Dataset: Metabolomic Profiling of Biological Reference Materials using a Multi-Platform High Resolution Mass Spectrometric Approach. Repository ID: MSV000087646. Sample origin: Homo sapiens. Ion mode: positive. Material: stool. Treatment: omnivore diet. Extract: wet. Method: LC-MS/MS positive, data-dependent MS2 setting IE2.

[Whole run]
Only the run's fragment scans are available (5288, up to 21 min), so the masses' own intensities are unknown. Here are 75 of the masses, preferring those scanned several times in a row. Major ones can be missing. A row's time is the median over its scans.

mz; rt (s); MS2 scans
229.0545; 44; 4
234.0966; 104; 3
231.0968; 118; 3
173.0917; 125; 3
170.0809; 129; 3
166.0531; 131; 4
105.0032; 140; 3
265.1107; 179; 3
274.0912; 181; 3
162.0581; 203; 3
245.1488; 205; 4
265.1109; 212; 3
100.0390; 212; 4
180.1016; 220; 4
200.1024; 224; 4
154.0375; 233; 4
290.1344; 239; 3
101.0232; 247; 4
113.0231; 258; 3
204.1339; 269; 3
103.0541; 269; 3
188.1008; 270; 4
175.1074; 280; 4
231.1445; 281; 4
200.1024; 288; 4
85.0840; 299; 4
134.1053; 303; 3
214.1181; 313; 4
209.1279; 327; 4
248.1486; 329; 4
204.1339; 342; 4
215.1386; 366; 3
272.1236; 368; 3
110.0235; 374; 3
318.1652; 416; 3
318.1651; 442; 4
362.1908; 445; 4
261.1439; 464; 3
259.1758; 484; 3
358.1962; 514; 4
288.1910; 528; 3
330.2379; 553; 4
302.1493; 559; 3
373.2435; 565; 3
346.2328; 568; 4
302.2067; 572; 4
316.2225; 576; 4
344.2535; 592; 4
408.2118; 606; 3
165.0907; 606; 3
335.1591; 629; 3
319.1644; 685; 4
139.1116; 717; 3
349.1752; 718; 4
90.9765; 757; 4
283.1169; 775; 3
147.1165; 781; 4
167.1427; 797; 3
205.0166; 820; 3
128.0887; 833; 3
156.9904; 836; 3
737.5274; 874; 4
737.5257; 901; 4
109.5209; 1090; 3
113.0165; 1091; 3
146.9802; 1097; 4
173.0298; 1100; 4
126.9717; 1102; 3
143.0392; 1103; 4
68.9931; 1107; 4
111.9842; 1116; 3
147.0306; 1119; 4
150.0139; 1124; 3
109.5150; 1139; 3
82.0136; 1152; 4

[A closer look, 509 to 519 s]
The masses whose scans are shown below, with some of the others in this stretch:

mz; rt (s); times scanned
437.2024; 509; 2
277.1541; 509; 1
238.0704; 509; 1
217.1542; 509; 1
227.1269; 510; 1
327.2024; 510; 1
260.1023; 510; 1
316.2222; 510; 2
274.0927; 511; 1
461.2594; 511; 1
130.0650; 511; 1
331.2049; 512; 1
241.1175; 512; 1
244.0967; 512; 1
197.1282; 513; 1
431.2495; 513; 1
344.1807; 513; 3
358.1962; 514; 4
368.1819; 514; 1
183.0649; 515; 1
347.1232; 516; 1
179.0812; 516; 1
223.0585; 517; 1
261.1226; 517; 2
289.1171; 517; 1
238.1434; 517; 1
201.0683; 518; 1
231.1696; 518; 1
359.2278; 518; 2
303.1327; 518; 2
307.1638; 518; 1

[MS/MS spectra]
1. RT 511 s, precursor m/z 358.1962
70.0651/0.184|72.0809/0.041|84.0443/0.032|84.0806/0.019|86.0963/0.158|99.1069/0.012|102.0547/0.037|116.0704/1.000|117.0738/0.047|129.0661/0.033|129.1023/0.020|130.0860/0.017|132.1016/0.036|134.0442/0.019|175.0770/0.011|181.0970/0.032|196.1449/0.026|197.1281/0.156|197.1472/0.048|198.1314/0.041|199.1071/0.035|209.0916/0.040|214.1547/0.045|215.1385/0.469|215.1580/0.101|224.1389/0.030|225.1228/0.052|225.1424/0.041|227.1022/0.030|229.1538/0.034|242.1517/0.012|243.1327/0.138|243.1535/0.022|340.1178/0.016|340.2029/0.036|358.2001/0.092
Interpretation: Likely formula C16H27N3O6 ([M+H]+, ion C16H28N3O6+).
Chance of each structure for C16H27N3O6 [M+H]+:
- 0.09 Glu-Leu-Pro, CC(C)CC(NC(=O)C(N)CCC(=O)O)C(=O)N1CCCC1C(=O)O
- 0.05 Ile-Glu-Pro, CCC(C)C(N)C(=O)NC(CCC(=O)O)C(=O)N1CCCC1C(=O)O
- 0.04 Leu-Glu-Pro, CC(C)CC(N)C(=O)NC(CCC(=O)O)C(=O)N1CCCC1C(=O)O
- 0.03 Glu-Ile-Pro, CCC(C)C(NC(=O)C(N)CCC(=O)O)C(=O)N1CCCC1C(=O)O
- 0.79 other
Fragment ions:
- 358.2001 C16H28N3O6+ precursor
- 243.1327 C11H19N2O4+
- 225.1228 C11H17N2O3+
- 215.1385 C10H19N2O3+
- 214.1547 C10H20N3O2+
- 197.1281 C10H17N2O2+
- 116.0704 C5H10NO2+
- 86.0963 C5H12N+
- 72.0809 C4H10N+
- 70.0651 C4H8N+

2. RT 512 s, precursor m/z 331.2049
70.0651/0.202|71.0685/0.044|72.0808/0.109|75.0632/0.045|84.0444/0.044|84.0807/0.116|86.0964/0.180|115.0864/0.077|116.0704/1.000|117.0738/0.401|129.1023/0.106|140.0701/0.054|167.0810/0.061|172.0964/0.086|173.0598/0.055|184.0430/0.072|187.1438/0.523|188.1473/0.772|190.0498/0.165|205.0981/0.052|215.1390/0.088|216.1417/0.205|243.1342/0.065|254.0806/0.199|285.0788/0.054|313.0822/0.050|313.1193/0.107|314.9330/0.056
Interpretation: [M+H]+ of C15H27N3O5; a weak lead is Ile-Thr-Pro, CCC(C)C(N)C(=O)NC(C(=O)N1CCCC1C(=O)O)C(C)O or something close to it. What was isolated is the M+1 isotope of that ion.

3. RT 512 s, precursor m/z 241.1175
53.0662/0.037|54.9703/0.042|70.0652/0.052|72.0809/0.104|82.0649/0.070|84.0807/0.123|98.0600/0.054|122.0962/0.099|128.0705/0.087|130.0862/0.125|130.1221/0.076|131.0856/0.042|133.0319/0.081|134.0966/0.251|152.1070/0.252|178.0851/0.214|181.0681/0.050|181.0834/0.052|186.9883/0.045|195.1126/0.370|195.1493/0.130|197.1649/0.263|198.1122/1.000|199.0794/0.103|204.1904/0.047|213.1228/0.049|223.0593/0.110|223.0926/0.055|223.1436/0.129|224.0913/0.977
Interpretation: Likely formula C11H16N2O4 ([M+H]+, ion C11H17N2O4+).
Fragment ions:
- 224.0913 C11H14NO4+ (NH3 lost)
- 213.1228 C10H17N2O3+ (CO lost)
- 198.1122 C10H16NO3+ (HNCO lost)
- 195.1126 C10H15N2O2+ (CH2O2 lost)
- 178.0851 C10H12NO2+ (CH5NO2 lost)
- 152.1070 C9H14NO+ (C2H3NO3 lost)
- 134.0966 C9H12N+
- 131.0856 C10H11+
- 130.0862 C6H12NO2+
- 128.0705 C6H10NO2+
- 122.0962 C8H12N+
- 98.0600 C5H8NO+
- 84.0807 C5H10N+
- 82.0649 C5H8N+
- 72.0809 C4H10N+
- 70.0652 C4H8N+

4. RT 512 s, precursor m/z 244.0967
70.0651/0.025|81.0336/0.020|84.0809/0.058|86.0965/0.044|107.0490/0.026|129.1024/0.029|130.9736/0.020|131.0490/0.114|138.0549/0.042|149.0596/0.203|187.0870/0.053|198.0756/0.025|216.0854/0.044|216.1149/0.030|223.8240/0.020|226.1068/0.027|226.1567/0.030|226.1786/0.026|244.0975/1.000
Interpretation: Tentative composition C14H14NO3+.
Fragment ions:
- 244.0975 C14H14NO3+ precursor
- 149.0596 C9H9O2+ (C5H5NO lost)
- 138.0549 C7H8NO2+
- 131.0490 C9H7O+
- 107.0490 C7H7O+
- 81.0336 C5H5O+
- 70.0651 C4H8N+

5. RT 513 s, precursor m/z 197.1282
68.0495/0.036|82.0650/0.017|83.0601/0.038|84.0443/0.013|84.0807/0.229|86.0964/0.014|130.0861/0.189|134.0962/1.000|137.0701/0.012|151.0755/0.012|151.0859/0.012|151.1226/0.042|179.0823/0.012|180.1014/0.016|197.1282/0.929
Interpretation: Ion formula C10H17N2O2+; adduct and structure open.
Fragment ions:
- 197.1282 C10H17N2O2+ precursor
- 151.1226 C9H15N2+ (CH2O2 lost)
- 134.0962 C9H12N+ (CH5NO2 lost)
- 130.0861 C6H12NO2+ (C4H5N lost)
- 84.0807 C5H10N+

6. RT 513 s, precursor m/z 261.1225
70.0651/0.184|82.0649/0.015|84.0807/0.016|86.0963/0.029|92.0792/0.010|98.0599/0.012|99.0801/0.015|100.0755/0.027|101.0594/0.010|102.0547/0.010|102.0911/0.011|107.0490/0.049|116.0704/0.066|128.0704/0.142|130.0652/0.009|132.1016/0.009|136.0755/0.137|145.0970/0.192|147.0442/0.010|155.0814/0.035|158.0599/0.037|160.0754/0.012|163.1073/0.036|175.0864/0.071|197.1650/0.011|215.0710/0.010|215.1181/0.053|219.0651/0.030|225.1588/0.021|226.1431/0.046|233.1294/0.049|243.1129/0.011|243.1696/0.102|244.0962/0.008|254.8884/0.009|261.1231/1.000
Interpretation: Tentative composition C14H17N2O3+.
Fragment ions:
- 261.1231 C14H17N2O3+ precursor
- 244.0962 C14H14NO3+ (NH3 lost)
- 243.1129 C14H15N2O2+ (H2O lost)
- 215.1181 C13H15N2O+ (CH2O2 lost)
- 175.0864 C10H11N2O+ (C4H6O2 lost)
- 160.0754 C10H10NO+
- 158.0599 C10H8NO+
- 155.0814 C7H11N2O2+
- 147.0442 C9H7O2+
- 145.0970 C6H13N2O2+
- 136.0755 C8H10NO+
- 130.0652 C9H8N+
- 128.0704 C6H10NO2+
- 116.0704 C5H10NO2+
- 107.0490 C7H7O+
- 102.0911 C5H12NO+
- 102.0547 C4H8NO2+
- 101.0594 C5H9O2+
- 100.0755 C5H10NO+
- 99.0801 C6H11O+
- 98.0599 C5H8NO+
- 86.0963 C5H12N+
- 84.0807 C5H10N+
- 82.0649 C5H8N+
- 70.0651 C4H8N+

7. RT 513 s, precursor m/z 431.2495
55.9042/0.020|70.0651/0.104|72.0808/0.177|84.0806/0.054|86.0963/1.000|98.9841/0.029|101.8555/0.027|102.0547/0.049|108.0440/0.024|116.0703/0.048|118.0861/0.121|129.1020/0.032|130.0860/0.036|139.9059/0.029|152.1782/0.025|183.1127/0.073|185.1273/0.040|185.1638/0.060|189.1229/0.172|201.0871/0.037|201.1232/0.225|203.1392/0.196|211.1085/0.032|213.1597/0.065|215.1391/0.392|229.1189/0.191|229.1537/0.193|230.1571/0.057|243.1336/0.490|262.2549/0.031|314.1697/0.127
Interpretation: Likely formula C19H34N4O7 ([M+H]+, ion C19H35N4O7+).
Chance of each structure for C19H34N4O7 [M+H]+:
- 0.11 CC(C)CC(N)C(=O)NC(CCC(=O)O)C(=O)NC(C)C(=O)NC(C(=O)O)C(C)C (in silico)
- 0.89 other
Fragment ions:
- 314.1697 C14H24N3O5+
- 243.1336 C11H19N2O4+
- 229.1537 C11H21N2O3+
- 229.1189 C10H17N2O4+
- 215.1391 C10H19N2O3+
- 213.1597 C11H21N2O2+
- 203.1392 C9H19N2O3+
- 201.1232 C9H17N2O3+
- 189.1229 C8H17N2O3+
- 185.1638 C10H21N2O+
- 185.1273 C9H17N2O2+
- 183.1127 C9H15N2O2+
- 118.0861 C5H12NO2+
- 116.0703 C5H10NO2+
- 102.0547 C4H8NO2+
- 86.0963 C5H12N+
- 84.0806 C5H10N+
- 72.0808 C4H10N+
- 70.0651 C4H8N+

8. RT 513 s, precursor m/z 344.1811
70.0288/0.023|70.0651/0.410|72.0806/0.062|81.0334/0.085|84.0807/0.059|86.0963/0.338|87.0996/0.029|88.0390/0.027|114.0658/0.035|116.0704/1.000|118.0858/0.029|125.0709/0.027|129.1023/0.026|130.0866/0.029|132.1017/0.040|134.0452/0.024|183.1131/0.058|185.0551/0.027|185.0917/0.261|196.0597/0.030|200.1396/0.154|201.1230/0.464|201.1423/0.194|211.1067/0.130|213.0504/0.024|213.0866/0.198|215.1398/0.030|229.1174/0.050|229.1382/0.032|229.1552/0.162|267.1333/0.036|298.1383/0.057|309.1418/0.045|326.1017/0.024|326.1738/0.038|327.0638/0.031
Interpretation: Likely formula C15H25N3O6 ([M+H]+, ion C15H26N3O6+).
Chance of each structure for C15H25N3O6 [M+H]+:
- 0.06 Asp-Ile-Pro, CCC(C)C(NC(=O)C(N)CC(=O)O)C(=O)N1CCCC1C(=O)O
- 0.04 Asp-Leu-Pro, CC(C)CC(NC(=O)C(N)CC(=O)O)C(=O)N1CCCC1C(=O)O
- 0.90 other
Fragment ions:
- 298.1383 C13H20N3O5+ (C2H6O lost)
- 229.1552 C11H21N2O3+
- 229.1174 C10H17N2O4+
- 213.0866 C9H13N2O4+
- 211.1067 C10H15N2O3+
- 201.1230 C9H17N2O3+
- 200.1396 C9H18N3O2+
- 185.0917 C8H13N2O3+
- 183.1131 C9H15N2O2+
- 132.1017 C6H14NO2+
- 116.0704 C5H10NO2+
- 86.0963 C5H12N+
- 84.0807 C5H10N+
- 81.0334 C5H5O+
- 72.0806 C4H10N+
- 70.0651 C4H8N+

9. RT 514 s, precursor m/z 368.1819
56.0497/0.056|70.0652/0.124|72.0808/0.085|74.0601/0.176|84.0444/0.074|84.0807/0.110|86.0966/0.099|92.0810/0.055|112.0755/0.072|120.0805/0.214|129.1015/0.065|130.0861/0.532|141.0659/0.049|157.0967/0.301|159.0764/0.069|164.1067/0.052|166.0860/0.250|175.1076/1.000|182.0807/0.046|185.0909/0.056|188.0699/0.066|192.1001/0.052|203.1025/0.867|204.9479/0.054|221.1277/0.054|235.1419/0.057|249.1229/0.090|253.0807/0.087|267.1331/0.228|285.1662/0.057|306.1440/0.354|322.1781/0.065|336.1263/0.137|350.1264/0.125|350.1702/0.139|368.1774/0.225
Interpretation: [M+H]+ of C17H25N3O6; a weak lead is Thr-Thr-Phe, CC(O)C(N)C(=O)NC(C(=O)NC(Cc1ccccc1)C(=O)O)C(C)O or something close to it.
Fragment ions:
- 368.1774 C17H26N3O6+ precursor
- 350.1702 C17H24N3O5+ (H2O lost)
- 306.1440 C15H20N3O4+ (C2H6O2 lost)
- 267.1331 C13H19N2O4+
- 253.0807 C11H13N2O5+
- 249.1229 C13H17N2O3+
- 221.1277 C12H17N2O2+
- 203.1025 C8H15N2O4+
- 188.0699 C11H10NO2+
- 185.0909 C8H13N2O3+
- 182.0807 C9H12NO3+
- 175.1076 C7H15N2O3+
- 166.0860 C9H12NO2+
- 164.1067 C10H14NO+
- 159.0764 C6H11N2O3+
- 157.0967 C7H13N2O2+
- 141.0659 C6H9N2O2+
- 130.0861 C6H12NO2+
- 129.1015 C6H13N2O+
- 120.0805 C8H10N+
- 112.0755 C6H10NO+
- 86.0966 C5H12N+
- 84.0807 C5H10N+
- 84.0444 C4H6NO+
- 74.0601 C3H8NO+
- 72.0808 C4H10N+
- 70.0652 C4H8N+
- 56.0497 C3H6N+

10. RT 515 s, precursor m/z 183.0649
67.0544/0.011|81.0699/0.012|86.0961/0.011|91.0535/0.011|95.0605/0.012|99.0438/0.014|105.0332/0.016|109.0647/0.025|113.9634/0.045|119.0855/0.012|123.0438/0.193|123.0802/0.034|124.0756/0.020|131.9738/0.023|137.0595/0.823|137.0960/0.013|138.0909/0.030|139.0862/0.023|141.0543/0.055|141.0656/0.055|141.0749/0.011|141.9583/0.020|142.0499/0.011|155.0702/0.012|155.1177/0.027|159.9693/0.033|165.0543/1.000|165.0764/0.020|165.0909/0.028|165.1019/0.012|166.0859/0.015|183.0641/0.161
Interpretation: [M+H]+ of C9H10O4; best candidate, uncertain: 3,5-Dihydroxyphenylpropionoic acid, O=C(O)CCc1cc(O)cc(O)c1.
Chance of each structure for C9H10O4 [M+H]+:
- 0.61 3,5-Dihydroxyphenylpropionoic acid, O=C(O)CCc1cc(O)cc(O)c1
- 0.39 other
Fragment ions:
- 183.0641 C9H11O4+ precursor
- 165.0543 C9H9O3+ (H2O lost)
- 141.0543 C7H9O3+ (C2H2O lost)
- 137.0595 C8H9O2+ (CH2O2 lost)
- 123.0438 C7H7O2+ (C2H4O2 lost)

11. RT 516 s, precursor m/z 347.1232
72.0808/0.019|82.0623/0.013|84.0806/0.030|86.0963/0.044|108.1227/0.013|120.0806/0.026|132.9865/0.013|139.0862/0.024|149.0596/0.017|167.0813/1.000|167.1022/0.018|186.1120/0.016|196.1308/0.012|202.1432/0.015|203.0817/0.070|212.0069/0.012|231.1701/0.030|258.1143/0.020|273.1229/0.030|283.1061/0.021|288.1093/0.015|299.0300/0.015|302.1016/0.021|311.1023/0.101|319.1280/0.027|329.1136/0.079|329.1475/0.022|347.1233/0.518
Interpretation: Tentative composition C17H19N2O6+.
Fragment ions:
- 347.1233 C17H19N2O6+ precursor
- 329.1136 C17H17N2O5+ (H2O lost)
- 311.1023 C17H15N2O4+ (2 H2O lost)
- 203.0817 C11H11N2O2+
- 167.0813 C8H11N2O2+
- 86.0963 C5H12N+

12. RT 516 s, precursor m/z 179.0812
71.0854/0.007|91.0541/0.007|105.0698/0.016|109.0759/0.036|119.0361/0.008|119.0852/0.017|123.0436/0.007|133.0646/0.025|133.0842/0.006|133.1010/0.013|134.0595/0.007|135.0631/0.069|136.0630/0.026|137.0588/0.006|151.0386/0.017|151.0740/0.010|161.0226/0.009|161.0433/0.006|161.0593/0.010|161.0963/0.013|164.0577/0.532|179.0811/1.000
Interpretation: Ion formula C9H11N2O2+; adduct and structure open.
Fragment ions:
- 179.0811 C9H11N2O2+ precursor
- 164.0577 C8H8N2O2+•
- 109.0759 C6H9N2+ (C3H2O2 lost)

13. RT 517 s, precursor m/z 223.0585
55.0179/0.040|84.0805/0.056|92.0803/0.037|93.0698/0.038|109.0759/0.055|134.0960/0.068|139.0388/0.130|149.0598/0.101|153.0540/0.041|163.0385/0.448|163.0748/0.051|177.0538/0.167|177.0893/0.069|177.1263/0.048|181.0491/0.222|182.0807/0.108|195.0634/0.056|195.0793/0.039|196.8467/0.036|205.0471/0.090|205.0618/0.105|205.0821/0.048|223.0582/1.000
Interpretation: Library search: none. No confident formula. Precursor loses H2O to 205.0471, C2H2O to 181.0491, CH2O2 to 177.0538, C2H4O2 to 163.0385. Small ions: 153.0540 C8H9O3+, 139.0388 C7H7O3+, 93.0698 C7H9+, 55.0179 C3H3O+.

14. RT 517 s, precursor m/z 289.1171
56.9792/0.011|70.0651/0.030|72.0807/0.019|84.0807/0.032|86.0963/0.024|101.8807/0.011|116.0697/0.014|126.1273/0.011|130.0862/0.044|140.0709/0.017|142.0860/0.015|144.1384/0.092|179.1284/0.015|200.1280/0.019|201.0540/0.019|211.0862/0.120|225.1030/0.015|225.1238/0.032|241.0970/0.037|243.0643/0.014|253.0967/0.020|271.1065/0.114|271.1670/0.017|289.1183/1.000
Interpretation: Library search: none. No confident formula. Precursor loses H2O to 271.1065, 2 H2O to 253.0967. Small ions: 142.0860 C7H12NO2+, 140.0709 C7H10NO2+, 130.0862 C6H12NO2+, 126.1273 C8H16N+, 86.0963 C5H12N+, 84.0807 C5H10N+, 72.0807 C4H10N+, 70.0651 C4H8N+.

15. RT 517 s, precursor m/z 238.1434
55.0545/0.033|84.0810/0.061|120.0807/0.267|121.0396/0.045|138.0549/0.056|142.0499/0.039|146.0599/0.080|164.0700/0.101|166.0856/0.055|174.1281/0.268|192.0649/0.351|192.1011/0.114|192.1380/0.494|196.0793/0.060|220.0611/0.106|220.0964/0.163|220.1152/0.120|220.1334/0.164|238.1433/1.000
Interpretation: Likely formula C13H19NO3 ([M+H]+, ion C13H20NO3+).
Chance of each structure for C13H19NO3 [M+H]+:
- 0.11 CC(O)C(C)NC(Cc1ccccc1)C(=O)O (in silico)
- 0.89 other
Fragment ions:
- 238.1433 C13H20NO3+ precursor
- 220.1334 C13H18NO2+ (H2O lost)
- 192.1380 C12H18NO+ (CH2O2 lost)
- 192.1011 C11H14NO2+ (C2H6O lost)
- 174.1281 C12H16N+ (CH2O2 + H2O lost)
- 166.0856 C9H12NO2+ (C4H8O lost)
- 164.0700 C9H10NO2+ (C4H10O lost)
- 142.0499 C6H8NO3+ (C7H12 lost)
- 138.0549 C7H8NO2+
- 120.0807 C8H10N+
- 84.0810 C5H10N+
- 55.0545 C4H7+

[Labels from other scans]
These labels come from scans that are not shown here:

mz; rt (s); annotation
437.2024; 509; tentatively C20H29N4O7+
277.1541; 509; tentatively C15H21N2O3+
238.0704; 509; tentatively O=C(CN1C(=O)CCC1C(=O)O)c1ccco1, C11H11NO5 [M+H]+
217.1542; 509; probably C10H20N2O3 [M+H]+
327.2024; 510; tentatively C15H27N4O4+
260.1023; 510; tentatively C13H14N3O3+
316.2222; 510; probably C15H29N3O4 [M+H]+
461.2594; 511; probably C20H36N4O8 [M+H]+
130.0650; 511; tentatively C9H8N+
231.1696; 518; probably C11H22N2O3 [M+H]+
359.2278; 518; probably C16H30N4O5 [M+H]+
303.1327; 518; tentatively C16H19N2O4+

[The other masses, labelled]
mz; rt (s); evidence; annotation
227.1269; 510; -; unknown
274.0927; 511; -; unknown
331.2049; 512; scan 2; perhaps an isotope peak of C15H28N3O5+
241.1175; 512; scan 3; probably C11H16N2O4 [M+H]+
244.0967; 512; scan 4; tentatively C14H14NO3+
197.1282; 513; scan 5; C10H17N2O2+
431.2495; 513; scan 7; probably C19H34N4O7 [M+H]+
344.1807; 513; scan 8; probably C15H25N3O6 [M+H]+
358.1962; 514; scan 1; probably C16H27N3O6 [M+H]+
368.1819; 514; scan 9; tentatively Thr-Thr-Phe or an isomer, C17H25N3O6 [M+H]+
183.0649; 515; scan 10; tentatively 3,5-Dihydroxyphenylpropionoic acid, C9H10O4 [M+H]+
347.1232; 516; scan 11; tentatively C17H19N2O6+
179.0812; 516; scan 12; C9H11N2O2+
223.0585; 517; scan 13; unknown
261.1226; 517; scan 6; tentatively C14H17N2O3+
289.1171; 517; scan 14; unknown
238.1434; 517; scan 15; probably C13H19NO3 [M+H]+
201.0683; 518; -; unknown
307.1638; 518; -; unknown